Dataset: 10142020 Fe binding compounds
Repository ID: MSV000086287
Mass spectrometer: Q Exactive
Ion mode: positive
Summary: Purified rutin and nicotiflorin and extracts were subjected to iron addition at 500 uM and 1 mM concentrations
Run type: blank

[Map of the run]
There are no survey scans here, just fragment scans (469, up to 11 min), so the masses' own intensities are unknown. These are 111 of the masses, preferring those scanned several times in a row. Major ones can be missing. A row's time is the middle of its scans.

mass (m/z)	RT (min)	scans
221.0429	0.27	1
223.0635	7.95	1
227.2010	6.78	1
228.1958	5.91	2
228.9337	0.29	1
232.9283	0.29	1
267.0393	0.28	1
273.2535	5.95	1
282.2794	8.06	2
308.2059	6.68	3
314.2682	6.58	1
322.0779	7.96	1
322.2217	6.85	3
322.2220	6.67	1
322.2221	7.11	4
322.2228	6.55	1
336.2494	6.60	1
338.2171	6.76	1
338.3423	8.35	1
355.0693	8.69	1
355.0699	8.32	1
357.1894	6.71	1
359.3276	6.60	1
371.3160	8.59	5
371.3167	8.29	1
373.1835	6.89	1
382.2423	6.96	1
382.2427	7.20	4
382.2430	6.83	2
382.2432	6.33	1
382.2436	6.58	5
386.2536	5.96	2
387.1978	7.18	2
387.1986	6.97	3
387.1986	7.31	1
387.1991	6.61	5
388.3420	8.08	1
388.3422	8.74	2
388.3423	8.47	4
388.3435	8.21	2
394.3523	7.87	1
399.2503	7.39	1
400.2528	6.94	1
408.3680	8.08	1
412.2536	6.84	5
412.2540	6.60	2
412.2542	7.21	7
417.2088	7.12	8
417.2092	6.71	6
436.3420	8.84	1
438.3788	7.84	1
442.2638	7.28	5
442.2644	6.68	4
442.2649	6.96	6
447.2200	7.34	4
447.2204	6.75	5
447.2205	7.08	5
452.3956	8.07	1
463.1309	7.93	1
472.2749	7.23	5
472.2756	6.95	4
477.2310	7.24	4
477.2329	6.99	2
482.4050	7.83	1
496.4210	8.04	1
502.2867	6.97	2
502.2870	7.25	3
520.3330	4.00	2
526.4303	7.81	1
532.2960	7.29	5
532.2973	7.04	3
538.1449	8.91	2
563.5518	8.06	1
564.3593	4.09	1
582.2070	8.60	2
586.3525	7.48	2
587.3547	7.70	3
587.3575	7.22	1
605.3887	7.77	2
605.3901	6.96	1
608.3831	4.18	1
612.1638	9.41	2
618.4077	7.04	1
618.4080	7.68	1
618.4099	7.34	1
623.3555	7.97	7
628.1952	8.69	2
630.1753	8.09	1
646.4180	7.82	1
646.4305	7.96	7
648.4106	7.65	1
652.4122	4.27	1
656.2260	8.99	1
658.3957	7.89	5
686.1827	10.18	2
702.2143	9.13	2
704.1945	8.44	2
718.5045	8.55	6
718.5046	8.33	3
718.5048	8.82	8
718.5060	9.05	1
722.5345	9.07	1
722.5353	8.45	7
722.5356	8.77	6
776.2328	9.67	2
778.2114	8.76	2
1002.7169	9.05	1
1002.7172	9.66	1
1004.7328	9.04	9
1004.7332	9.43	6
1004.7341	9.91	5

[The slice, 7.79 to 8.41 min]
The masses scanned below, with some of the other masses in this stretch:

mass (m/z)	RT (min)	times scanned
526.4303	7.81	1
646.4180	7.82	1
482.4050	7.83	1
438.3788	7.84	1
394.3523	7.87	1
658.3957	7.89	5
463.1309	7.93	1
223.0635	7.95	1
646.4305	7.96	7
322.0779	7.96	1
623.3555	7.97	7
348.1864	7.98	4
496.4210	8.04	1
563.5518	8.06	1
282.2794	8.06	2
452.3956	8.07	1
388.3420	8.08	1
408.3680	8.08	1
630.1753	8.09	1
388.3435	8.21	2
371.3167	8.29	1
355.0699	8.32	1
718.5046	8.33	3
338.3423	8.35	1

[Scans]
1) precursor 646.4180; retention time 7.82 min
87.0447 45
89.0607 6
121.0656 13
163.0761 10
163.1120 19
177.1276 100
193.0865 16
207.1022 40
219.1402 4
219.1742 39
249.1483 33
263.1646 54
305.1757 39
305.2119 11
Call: Candidate ion formulas, none certain: C33H60NO11+ 0.53. Under C33H60NO11+: assigned product ions: 305.2119 C19H29O3+, 305.1757 C18H25O4+, 263.1646 C16H23O3+, 249.1483 C15H21O3+, 219.1742 C15H23O+, 207.1022 C12H15O3+, 193.0865 C11H13O3+, 177.1276 C12H17O+, 163.1120 C11H15O+, 163.0761 C10H11O2+, 121.0656 C8H9O+, 89.0607 C4H9O2+, 87.0447 C4H7O2+.

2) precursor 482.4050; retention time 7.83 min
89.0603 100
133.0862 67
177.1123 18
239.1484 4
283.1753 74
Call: C25H56NO7+; most likely C25H52O7 as [M+NH4]+. No structure assigned. Class: Organooxygen compounds.
Assigned peaks:
283.1753 C12H27O7+ (C13H29N lost)
Chance of each structure for C25H52O7 [M+NH4]+:
CCCCCCCCCCCCCOCCOCCOCCOCCOCCOCCO (27%)
CCCCCCCCCCCC(C)OCCOCCOCCOCCOCCOCCO (in silico) (8%)
not listed (65%)

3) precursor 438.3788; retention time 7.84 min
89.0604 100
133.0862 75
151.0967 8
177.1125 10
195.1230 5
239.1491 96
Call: C23H52NO6+; most likely C23H48O6 as [M+NH4]+. No structure assigned. Class: Organooxygen compounds.
Assigned peaks:
151.0967 C6H15O4+
195.1230 C8H19O5+
239.1491 C10H23O6+ (C13H29N lost)
Chance of each structure for C23H48O6 [M+NH4]+:
2-[2-[2-[2-(2-tridecoxyethoxy)ethoxy]ethoxy]ethoxy]ethanol, CCCCCCCCCCCCCOCCOCCOCCOCCOCCO (20%)
CCCCCCCCCCCC(C)OCCOCCOCCOCCOCCO (in silico) (11%)
not listed (69%)

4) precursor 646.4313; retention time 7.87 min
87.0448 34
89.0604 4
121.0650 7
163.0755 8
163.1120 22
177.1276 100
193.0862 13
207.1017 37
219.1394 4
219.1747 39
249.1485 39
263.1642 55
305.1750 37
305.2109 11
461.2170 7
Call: Candidate ion formulas, none certain: C37H60NO8+ 0.70. Under C37H60NO8+: fragments: 461.2170 C25H33O8+, 305.2109 C19H29O3+, 305.1750 C18H25O4+, 263.1642 C16H23O3+, 249.1485 C15H21O3+, 219.1747 C15H23O+, 219.1394 C14H19O2+, 207.1017 C12H15O3+, 193.0862 C11H13O3+, 177.1276 C12H17O+, 163.1120 C11H15O+, 163.0755 C10H11O2+, 121.0650 C8H9O+, 87.0448 C4H7O2+.

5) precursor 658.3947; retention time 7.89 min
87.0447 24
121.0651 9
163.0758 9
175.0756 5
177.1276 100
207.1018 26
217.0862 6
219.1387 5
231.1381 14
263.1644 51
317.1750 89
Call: Ion formula probably C37H56NO9+.
Assigned peaks:
87.0447 C4H7O2+
121.0651 C8H9O+
163.0758 C10H11O2+
175.0756 C11H11O2+
177.1276 C12H17O+
207.1018 C12H15O3+
217.0862 C13H13O3+
219.1387 C14H19O2+
231.1381 C15H19O2+
263.1644 C16H23O3+
317.1750 C19H25O4+

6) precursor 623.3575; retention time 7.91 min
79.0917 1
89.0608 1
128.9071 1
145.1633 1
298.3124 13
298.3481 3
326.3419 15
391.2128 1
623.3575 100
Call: The ion is C35H52NaO8+. Another ion of the same compound would help confirm this.

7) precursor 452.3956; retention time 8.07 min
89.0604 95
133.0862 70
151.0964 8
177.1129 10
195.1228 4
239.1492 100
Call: Likely CCCCCCCCCCCCCCOCCOCCOCCOCCOCCO or a close isomer (C24H50O6, [M+NH4]+). Class: Organooxygen compounds.
Assigned peaks:
151.0964 C6H15O4+
195.1228 C8H19O5+
239.1492 C10H23O6+

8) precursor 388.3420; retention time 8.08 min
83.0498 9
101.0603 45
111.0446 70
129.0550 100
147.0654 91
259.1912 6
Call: The ion is C22H46NO4+. Class: Fatty Acyls.
Assigned peaks:
83.0498 C5H7O+
101.0603 C5H9O2+
111.0446 C6H7O2+
129.0550 C6H9O3+
147.0654 C6H11O4+
259.1912 C14H27O4+ (C8H19N lost)

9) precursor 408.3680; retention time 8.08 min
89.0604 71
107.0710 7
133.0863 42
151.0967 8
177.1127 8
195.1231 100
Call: [M+NH4]+ of C22H46O5; a weak lead is 2-[2-[2-(2-tetradecoxyethoxy)ethoxy]ethoxy]ethanol, CCCCCCCCCCCCCCOCCOCCOCCOCCO or something close to it. Class: Organooxygen compounds.
Assigned peaks:
107.0710 C4H11O3+
151.0967 C6H15O4+
195.1231 C8H19O5+

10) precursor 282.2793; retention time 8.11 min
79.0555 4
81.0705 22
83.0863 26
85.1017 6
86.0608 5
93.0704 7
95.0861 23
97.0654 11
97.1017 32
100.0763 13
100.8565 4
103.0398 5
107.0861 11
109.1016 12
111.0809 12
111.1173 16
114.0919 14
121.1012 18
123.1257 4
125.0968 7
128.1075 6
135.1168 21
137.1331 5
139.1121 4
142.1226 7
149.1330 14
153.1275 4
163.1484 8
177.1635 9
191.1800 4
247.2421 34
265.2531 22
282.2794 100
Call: The ion is C18H36NO+. Class: Fatty Acyls.
Assigned peaks:
79.0555 C6H7+
81.0705 C6H9+
83.0863 C6H11+ (C12H25NO lost)
85.1017 C6H13+ (C12H23NO lost)
86.0608 C4H8NO+ (C14H28 lost)
93.0704 C7H9+
95.0861 C7H11+ (C11H25NO lost)
97.0654 C6H9O+ (C12H27N lost)
97.1017 C7H13+ (C11H23NO lost)
100.0763 C5H10NO+ (C13H26 lost)
107.0861 C8H11+
109.1016 C8H13+ (C10H23NO lost)
111.0809 C7H11O+ (C11H25N lost)
111.1173 C8H15+ (C10H21NO lost)
114.0919 C6H12NO+ (C12H24 lost)
121.1012 C9H13+
125.0968 C8H13O+ (C10H23N lost)
128.1075 C7H14NO+ (C11H22 lost)
135.1168 C10H15+
137.1331 C10H17+ (C8H19NO lost)
139.1121 C9H15O+ (C9H21N lost)
142.1226 C8H16NO+ (C10H20 lost)
149.1330 C11H17+
153.1275 C10H17O+ (C8H19N lost)
247.2421 C18H31+ (H2O + NH3 lost)
265.2531 C18H33O+ (NH3 lost)
282.2794 precursor

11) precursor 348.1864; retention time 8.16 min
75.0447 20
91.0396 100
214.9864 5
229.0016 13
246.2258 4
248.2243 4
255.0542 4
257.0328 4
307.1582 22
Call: Low-mass fragments fit 91.0396 C3H7O3+, 75.0447 C3H7O2+.

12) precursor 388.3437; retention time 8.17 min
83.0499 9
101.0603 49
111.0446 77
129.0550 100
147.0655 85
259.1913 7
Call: C22H42O4, seen as [M+NH4]+; assigned to Di(2-ethylhexyl) adipate, CCCCC(CC)COC(=O)CCCCC(=O)OCC(CC)CCCC. Class: Fatty Acyls.
Assigned peaks:
83.0499 C5H7O+
101.0603 C5H9O2+
111.0446 C6H7O2+
129.0550 C6H9O3+
147.0655 C6H11O4+
259.1913 C14H27O4+ (piece *OC(=O)CCCCC(=O)OCC(CC)CCCC)
Chance of each structure for C22H42O4 [M+NH4]+:
Di(2-ethylhexyl) adipate, CCCCC(CC)COC(=O)CCCCC(=O)OCC(CC)CCCC (91%)
not listed (9%)

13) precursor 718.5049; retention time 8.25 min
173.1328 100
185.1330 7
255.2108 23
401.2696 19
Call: C45H68NO6+; most likely C45H64O6 as [M+NH4]+. No structure assigned. Class: Prenol lipids.
Assigned peaks:
173.1328 C13H17+
185.1330 C14H17+
255.2108 C19H27+
401.2696 C25H37O4+
Chance of each structure for C45H64O6 [M+NH4]+:
CC(C)c1ccc2c(c1)CCC1C(C)(C(=O)OCC(CO)(CO)COC(=O)C3(C)CCCC4(C)c5ccc(C(C)C)cc5CCC34)CCCC21C (47%)
CC(C)c1ccc2c(c1)CCC1CC(C)(C(=O)OCC(CO)(CO)COC(=O)C3(C)CCC4(C)c5ccc(C(C)C)cc5CCC4C3)CCC21C (10%)
CC(C)c1ccc2c(c1)CCC1C(C)C(C(=O)OCC(CO)(CO)COC(=O)C3(C)CCCC4(C)c5ccc(C(C)C)cc5CCC34)CCC21C (6%)
not listed (37%)

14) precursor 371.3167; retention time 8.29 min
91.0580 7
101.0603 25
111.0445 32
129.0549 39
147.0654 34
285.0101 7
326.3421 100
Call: Appears at about the same time as scan 12, and together they fit one molecule, C22H42O4, as [M+NH4]+ there and [M+H]+ here. The ion is then C22H43O4+.
Assigned peaks:
101.0603 C5H9O2+
111.0445 C6H7O2+
129.0549 C6H9O3+
147.0654 C6H11O4+

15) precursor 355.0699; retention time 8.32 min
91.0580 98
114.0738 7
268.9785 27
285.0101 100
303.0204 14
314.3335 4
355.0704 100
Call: Likely siloxane background ion.

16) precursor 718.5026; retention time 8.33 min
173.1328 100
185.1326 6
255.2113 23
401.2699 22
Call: C45H68NO6+; most likely C45H64O6 as [M+NH4]+. No structure assigned. Class: Prenol lipids.
Assigned peaks:
173.1328 C13H17+
185.1326 C14H17+
255.2113 C19H27+
401.2699 C25H37O4+
Chance of each structure for C45H64O6 [M+NH4]+:
CC(C)c1ccc2c(c1)CCC1C(C)(C(=O)OCC(CO)(CO)COC(=O)C3(C)CCCC4(C)c5ccc(C(C)C)cc5CCC34)CCCC21C (47%)
CC(C)c1ccc2c(c1)CCC1CC(C)(C(=O)OCC(CO)(CO)COC(=O)C3(C)CCC4(C)c5ccc(C(C)C)cc5CCC4C3)CCC21C (10%)
CC(C)c1ccc2c(c1)CCC1C(C)C(C(=O)OCC(CO)(CO)COC(=O)C3(C)CCCC4(C)c5ccc(C(C)C)cc5CCC34)CCC21C (6%)
not listed (37%)

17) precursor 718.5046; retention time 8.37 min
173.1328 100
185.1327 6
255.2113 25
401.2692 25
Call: C45H68NO6+; most likely C45H64O6 as [M+NH4]+. No structure assigned. Class: Prenol lipids.
Assigned peaks:
173.1328 C13H17+
185.1327 C14H17+
255.2113 C19H27+
401.2692 C25H37O4+
Chance of each structure for C45H64O6 [M+NH4]+:
CC(C)c1ccc2c(c1)CCC1C(C)(C(=O)OCC(CO)(CO)COC(=O)C3(C)CCCC4(C)c5ccc(C(C)C)cc5CCC34)CCCC21C (47%)
CC(C)c1ccc2c(c1)CCC1CC(C)(C(=O)OCC(CO)(CO)COC(=O)C3(C)CCC4(C)c5ccc(C(C)C)cc5CCC4C3)CCC21C (10%)
CC(C)c1ccc2c(c1)CCC1C(C)C(C(=O)OCC(CO)(CO)COC(=O)C3(C)CCCC4(C)c5ccc(C(C)C)cc5CCC34)CCC21C (6%)
not listed (37%)

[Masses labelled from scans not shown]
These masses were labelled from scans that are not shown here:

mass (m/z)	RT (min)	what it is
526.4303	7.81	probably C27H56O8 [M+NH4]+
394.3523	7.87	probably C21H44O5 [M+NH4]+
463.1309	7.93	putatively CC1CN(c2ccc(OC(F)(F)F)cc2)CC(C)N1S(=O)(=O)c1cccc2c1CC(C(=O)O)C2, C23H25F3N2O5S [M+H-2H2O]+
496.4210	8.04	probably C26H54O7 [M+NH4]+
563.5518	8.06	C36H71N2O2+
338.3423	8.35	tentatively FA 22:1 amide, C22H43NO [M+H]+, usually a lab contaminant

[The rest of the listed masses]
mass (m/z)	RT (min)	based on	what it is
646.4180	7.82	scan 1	unlabelled
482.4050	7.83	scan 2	probably C25H52O7 [M+NH4]+
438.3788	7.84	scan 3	probably C23H48O6 [M+NH4]+
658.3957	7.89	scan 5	tentatively C37H56NO9+
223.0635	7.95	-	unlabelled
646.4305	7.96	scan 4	unlabelled
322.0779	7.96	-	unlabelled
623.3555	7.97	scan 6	probably C35H52NaO8+
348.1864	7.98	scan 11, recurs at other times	unlabelled (perhaps background, or a peak's tail)
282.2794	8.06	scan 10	C18H36NO+
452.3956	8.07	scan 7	likely CCCCCCCCCCCCCCOCCOCCOCCOCCOCCO or an isomer, C24H50O6 [M+NH4]+, usually a lab contaminant
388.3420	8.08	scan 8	C22H46NO4+
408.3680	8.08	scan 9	tentatively 2-[2-[2-(2-tetradecoxyethoxy)ethoxy]ethoxy]ethanol or an isomer, C22H46O5 [M+NH4]+, usually a lab contaminant
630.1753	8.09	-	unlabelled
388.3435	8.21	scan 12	Di(2-ethylhexyl) adipate, C22H42O4 [M+NH4]+, usually a lab contaminant
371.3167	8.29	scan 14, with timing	probably [M+H]+ of the molecule that gives 388.3435 (Di(2-ethylhexyl) adipate), usually a lab contaminant
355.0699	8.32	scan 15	probably a siloxane background ion
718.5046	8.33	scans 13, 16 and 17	probably C45H64O6 [M+NH4]+

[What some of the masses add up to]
- At 8.21 min, 2 masses probably come from one molecule, Di(2-ethylhexyl) adipate (C22H42O4), usually a lab contaminant: 388.3435 [M+NH4]+ and 371.3167 [M+H]+.